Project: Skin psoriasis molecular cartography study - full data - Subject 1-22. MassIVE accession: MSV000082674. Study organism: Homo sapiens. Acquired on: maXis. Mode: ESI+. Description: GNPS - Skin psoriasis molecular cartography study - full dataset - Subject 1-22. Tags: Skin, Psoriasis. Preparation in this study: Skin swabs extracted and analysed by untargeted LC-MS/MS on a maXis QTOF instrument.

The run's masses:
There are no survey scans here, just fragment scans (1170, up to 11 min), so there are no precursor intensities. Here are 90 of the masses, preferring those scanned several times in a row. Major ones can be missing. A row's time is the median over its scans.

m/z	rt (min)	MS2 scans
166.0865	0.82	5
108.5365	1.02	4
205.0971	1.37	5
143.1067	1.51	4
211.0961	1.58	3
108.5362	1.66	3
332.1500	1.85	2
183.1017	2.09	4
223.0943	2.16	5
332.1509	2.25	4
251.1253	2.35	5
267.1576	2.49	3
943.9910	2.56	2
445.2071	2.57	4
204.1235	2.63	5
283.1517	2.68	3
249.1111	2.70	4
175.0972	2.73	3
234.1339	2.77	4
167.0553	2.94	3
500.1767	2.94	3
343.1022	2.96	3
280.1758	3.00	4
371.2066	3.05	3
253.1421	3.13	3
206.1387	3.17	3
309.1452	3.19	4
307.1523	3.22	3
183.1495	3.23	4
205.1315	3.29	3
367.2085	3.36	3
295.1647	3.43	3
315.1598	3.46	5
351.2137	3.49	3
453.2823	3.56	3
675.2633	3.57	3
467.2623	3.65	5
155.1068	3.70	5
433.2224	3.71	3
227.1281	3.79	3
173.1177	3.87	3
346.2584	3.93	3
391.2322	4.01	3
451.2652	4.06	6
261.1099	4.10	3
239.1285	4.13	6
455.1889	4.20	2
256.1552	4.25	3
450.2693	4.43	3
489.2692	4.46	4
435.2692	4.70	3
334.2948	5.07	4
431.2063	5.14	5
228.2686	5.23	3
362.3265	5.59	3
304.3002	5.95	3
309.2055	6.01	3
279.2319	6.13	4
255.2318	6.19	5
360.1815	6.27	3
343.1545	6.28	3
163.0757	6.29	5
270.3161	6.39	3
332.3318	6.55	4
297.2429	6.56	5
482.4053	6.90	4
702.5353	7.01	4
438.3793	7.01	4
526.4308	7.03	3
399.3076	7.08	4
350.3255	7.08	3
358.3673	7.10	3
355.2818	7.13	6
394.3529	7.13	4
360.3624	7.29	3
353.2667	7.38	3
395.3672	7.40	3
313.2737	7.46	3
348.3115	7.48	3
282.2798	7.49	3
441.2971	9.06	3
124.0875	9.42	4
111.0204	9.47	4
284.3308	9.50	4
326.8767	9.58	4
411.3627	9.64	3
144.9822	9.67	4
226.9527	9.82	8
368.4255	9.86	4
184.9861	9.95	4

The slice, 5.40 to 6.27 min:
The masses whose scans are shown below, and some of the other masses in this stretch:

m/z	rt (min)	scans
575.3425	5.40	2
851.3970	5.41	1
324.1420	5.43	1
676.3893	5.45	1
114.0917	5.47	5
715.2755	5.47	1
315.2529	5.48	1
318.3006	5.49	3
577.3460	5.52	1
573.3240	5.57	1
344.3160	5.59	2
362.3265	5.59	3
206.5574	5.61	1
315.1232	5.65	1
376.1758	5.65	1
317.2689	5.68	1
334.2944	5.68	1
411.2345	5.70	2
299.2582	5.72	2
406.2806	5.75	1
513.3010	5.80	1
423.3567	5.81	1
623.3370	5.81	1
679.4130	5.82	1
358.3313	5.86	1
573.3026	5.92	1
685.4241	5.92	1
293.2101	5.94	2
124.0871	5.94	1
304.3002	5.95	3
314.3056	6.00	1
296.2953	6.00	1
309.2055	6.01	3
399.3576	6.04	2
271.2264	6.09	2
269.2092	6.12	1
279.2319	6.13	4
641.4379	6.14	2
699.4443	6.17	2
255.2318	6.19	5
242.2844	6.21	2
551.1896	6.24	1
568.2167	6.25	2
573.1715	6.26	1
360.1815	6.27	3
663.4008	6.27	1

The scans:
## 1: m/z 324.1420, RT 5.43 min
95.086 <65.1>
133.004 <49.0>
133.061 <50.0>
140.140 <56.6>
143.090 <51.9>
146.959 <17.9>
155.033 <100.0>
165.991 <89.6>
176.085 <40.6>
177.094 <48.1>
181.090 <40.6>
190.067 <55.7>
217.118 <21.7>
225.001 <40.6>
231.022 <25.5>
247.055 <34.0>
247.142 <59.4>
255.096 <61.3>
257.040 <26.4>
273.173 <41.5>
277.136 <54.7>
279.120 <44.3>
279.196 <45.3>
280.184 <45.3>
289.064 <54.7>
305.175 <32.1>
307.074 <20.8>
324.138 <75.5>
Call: Neutral losses: CH3NO to 279.120. Fragments with one fitting formula: 95.086 C7H11+.

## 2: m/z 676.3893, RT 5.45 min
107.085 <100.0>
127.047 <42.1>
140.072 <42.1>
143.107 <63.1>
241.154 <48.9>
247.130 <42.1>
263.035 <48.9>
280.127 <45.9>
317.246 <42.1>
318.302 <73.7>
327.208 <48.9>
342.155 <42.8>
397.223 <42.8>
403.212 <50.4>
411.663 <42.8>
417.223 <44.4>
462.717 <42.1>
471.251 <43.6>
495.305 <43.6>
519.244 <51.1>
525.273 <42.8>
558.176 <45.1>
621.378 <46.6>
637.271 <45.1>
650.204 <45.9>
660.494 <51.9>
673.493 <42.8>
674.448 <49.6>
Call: Ion formula probably C33H58NO13+.

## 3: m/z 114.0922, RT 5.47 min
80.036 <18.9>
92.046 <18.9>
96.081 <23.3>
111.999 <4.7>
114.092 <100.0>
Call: The ion is C6H12NO+. A better scan would help confirm this.

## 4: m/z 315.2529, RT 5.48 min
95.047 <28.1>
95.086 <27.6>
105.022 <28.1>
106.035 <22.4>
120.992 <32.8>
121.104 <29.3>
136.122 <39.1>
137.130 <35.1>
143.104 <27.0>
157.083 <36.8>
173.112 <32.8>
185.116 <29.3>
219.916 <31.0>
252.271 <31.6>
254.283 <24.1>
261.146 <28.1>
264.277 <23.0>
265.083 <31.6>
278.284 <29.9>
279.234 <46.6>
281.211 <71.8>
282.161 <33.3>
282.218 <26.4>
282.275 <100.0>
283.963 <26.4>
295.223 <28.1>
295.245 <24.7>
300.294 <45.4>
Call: Ion formula probably C18H35O4+. Much of the strong signal is not assigned to this ion.

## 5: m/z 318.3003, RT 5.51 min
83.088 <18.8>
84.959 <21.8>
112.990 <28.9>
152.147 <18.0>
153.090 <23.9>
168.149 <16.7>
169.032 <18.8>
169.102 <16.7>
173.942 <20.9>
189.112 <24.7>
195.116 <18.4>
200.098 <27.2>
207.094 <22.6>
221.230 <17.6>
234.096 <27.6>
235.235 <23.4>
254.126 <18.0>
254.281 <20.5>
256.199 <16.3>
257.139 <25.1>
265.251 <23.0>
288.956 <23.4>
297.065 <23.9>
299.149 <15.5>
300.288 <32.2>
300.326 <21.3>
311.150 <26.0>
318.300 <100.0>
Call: The ion is C18H40NO3+. Much of the strong signal is not assigned to this ion.

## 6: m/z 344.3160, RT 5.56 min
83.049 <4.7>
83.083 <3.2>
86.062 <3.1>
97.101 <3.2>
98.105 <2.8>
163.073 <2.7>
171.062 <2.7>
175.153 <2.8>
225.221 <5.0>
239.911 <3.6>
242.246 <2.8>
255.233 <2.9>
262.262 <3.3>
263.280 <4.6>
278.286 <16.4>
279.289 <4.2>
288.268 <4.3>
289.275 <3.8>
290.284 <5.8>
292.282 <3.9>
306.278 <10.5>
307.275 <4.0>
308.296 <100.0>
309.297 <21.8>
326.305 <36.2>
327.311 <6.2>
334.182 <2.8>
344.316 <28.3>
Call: The ion is C20H42NO3+.
Annotated peaks: m/z 344.316 C20H42NO3+ (precursor); m/z 326.305 C20H40NO2+ loss of H2O; m/z 308.296 C20H38NO+ loss of 2 H2O; m/z 290.284 C20H36N+ loss of 3 H2O; m/z 278.286 C19H36N+; m/z 225.221 C15H29O+; m/z 83.049 C5H7O+

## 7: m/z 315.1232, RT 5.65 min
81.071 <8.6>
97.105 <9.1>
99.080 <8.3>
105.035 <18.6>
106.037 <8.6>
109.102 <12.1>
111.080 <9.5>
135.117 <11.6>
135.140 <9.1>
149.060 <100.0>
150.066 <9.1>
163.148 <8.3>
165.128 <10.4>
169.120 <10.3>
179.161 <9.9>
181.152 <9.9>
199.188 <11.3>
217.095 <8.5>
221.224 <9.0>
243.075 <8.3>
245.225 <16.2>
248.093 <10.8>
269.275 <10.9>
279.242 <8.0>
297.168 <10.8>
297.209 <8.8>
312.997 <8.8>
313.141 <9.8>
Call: Likely formula C18H18O5 ([M+H]+, ion C18H19O5+).
Chance of each structure for C18H18O5 [M+H]+: Diethylene glycol dibenzoate, O=C(OCCOCCOC(=O)c1ccccc1)c1ccccc1: 0.37; something else: 0.63
Annotated peaks: m/z 149.060 C9H9O2+; m/z 135.117 C10H15+; m/z 111.080 C7H11O+; m/z 99.080 C6H11O+; m/z 81.071 C6H9+

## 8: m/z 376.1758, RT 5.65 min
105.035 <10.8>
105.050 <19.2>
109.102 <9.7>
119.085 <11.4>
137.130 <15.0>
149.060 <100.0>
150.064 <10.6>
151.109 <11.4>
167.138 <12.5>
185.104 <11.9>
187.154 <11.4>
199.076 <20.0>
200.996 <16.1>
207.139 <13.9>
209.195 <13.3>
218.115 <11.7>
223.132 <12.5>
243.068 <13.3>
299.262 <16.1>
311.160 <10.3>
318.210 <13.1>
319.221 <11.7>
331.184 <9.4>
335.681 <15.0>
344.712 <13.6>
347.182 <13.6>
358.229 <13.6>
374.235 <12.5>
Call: Ion formula probably C20H26NO6+. Much of the strong signal is not assigned to this ion.

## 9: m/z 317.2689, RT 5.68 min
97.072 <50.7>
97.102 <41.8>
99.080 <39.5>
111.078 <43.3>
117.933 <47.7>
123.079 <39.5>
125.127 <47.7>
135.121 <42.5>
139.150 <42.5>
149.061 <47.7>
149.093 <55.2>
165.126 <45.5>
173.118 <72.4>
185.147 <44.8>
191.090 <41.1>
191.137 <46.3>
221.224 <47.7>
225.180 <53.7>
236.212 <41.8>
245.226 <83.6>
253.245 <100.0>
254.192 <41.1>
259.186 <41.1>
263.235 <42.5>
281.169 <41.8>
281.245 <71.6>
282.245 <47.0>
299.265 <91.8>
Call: Ion formula probably C18H37O4+. Much of the strong signal is not assigned to this ion.

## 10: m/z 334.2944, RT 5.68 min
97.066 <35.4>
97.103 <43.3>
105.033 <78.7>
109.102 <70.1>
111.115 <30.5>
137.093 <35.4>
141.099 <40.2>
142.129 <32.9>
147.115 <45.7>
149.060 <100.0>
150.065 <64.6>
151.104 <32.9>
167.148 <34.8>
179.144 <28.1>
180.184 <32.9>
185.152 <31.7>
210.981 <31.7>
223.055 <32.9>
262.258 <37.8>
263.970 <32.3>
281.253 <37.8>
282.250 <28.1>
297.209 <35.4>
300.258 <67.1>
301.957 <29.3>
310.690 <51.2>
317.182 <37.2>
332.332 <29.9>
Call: Ion formula probably C18H40NO4+. A better scan would help confirm this. Much of the strong signal is not assigned to this ion.

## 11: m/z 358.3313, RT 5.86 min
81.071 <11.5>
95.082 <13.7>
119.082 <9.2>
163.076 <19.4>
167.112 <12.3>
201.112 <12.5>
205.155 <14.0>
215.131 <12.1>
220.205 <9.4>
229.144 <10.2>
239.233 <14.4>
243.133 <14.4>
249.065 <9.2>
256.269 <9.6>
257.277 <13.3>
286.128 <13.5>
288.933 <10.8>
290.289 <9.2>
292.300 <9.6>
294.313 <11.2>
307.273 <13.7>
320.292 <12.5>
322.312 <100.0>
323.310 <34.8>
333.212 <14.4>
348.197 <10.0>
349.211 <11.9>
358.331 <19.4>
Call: The ion is C21H44NO3+. Much of the strong signal is not assigned to this ion.

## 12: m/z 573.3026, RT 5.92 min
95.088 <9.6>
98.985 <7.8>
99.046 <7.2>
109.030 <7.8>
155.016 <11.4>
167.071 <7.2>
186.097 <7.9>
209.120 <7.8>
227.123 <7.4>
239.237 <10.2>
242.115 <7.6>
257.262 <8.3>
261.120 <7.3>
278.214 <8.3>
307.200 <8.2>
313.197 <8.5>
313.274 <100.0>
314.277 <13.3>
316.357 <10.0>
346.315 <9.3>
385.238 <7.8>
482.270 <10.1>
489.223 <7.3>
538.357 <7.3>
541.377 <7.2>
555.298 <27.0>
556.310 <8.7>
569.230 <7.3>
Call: A weak lead: LPI 16:0, C25H49O12P, [M+H]+.
Annotated peaks: m/z 489.223 C23H38O9P+; m/z 313.274 C19H37O3+; m/z 313.197 C24H25+; m/z 239.237 C16H31O+; m/z 167.071 C9H11O3+; m/z 98.985 H4O4P+

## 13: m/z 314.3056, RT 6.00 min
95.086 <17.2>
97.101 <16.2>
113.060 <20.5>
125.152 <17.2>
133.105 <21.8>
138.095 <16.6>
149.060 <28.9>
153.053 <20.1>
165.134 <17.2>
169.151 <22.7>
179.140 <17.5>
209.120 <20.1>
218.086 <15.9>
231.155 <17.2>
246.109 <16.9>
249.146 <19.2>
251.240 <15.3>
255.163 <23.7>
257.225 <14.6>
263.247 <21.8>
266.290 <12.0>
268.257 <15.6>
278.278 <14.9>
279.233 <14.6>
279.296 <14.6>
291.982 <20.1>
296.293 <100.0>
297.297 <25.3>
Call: The ion is C19H40NO2+. Much of the strong signal is not assigned to this ion.

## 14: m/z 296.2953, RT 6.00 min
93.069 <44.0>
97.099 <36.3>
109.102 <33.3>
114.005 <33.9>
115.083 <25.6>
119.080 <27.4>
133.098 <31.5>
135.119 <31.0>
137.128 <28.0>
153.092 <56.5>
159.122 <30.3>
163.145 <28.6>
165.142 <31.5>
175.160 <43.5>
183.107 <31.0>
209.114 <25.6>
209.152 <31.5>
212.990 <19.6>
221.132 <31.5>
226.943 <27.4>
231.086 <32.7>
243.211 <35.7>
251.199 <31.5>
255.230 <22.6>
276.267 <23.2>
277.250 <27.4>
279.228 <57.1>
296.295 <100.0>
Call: Ion formula probably C19H38NO+. A better scan would help confirm this. Much of the strong signal is not assigned to this ion.

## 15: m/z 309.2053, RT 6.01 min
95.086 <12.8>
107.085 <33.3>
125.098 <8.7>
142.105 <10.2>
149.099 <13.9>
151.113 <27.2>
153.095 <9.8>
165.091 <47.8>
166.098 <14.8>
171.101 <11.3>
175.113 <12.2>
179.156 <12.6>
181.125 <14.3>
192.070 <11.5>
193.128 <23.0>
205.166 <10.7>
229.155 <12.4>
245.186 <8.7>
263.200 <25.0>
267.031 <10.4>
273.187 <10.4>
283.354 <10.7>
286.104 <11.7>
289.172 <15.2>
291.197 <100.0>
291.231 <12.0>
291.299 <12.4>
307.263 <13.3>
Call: The ion is C18H29O4+.
Annotated peaks: m/z 291.197 C18H27O3+ loss of H2O; m/z 273.187 C18H25O2+ loss of 2 H2O; m/z 263.200 C17H27O2+ loss of CH2O2; m/z 175.113 C12H15O+; m/z 171.101 C9H15O3+; m/z 166.098 C10H14O2+•; m/z 165.091 C10H13O2+; m/z 107.085 C8H11+; m/z 95.086 C7H11+

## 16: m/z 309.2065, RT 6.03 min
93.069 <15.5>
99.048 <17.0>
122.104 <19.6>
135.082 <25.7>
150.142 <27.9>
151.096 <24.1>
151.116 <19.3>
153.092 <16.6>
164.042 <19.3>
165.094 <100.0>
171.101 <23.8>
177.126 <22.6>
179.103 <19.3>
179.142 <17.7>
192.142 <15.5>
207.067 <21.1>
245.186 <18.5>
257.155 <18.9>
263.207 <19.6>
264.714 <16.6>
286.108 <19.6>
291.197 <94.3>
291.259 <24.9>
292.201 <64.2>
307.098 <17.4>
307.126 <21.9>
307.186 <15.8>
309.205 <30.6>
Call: Ion formula probably C18H29O4+. Much of the strong signal is not assigned to this ion.

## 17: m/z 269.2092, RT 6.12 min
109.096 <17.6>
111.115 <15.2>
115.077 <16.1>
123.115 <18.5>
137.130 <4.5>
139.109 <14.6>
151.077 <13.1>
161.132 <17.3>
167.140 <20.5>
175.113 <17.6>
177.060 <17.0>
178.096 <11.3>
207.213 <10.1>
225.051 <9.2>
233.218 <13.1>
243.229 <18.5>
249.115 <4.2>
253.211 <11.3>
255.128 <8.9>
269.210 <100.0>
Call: The ion is C16H29O3+. A better scan would help confirm this. Much of the strong signal is not assigned to this ion.

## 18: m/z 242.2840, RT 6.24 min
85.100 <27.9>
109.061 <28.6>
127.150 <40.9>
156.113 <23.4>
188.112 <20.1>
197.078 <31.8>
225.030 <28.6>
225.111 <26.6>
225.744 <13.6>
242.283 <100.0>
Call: The ion is C16H36N+. Much of the strong signal is not assigned to this ion.

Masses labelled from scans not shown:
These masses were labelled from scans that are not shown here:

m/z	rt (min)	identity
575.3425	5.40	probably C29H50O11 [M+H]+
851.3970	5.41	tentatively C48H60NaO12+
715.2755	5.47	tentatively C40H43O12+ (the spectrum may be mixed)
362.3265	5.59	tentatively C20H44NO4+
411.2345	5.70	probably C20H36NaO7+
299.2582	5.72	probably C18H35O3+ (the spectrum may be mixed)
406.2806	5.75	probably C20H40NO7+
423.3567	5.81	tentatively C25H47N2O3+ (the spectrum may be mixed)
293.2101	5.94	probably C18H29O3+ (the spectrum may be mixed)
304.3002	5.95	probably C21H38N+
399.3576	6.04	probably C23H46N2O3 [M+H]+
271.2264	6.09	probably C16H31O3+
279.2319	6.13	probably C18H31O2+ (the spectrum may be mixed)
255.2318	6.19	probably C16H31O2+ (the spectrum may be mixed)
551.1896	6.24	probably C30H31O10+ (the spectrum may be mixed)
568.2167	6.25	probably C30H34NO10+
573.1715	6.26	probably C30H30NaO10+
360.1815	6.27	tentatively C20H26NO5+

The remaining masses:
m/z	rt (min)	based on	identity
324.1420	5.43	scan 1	unassigned
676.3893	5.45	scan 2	tentatively C33H58NO13+
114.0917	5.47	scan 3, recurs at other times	probably C6H12NO+ (perhaps background, or a peak's tail)
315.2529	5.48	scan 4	tentatively C18H35O4+ (the spectrum may be mixed)
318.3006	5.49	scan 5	probably C18H40NO3+ (the spectrum may be mixed)
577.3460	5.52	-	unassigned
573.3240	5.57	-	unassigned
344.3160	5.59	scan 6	C20H42NO3+
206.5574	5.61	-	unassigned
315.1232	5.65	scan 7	probably C18H18O5 [M+H]+
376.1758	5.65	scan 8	tentatively C20H26NO6+ (the spectrum may be mixed)
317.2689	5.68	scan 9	tentatively C18H37O4+ (the spectrum may be mixed)
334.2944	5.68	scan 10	tentatively C18H40NO4+ (the spectrum may be mixed)
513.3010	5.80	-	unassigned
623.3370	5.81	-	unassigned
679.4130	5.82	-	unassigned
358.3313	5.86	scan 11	probably C21H44NO3+ (the spectrum may be mixed)
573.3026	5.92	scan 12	tentatively LPI 16:0, C25H49O12P [M+H]+
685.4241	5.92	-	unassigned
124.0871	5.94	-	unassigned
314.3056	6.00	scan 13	probably C19H40NO2+ (the spectrum may be mixed)
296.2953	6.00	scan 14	tentatively C19H38NO+ (the spectrum may be mixed)
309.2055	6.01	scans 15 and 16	C18H29O4+
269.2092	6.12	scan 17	probably C16H29O3+ (the spectrum may be mixed)
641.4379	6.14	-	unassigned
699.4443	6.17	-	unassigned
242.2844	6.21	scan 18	probably C16H36N+ (the spectrum may be mixed)
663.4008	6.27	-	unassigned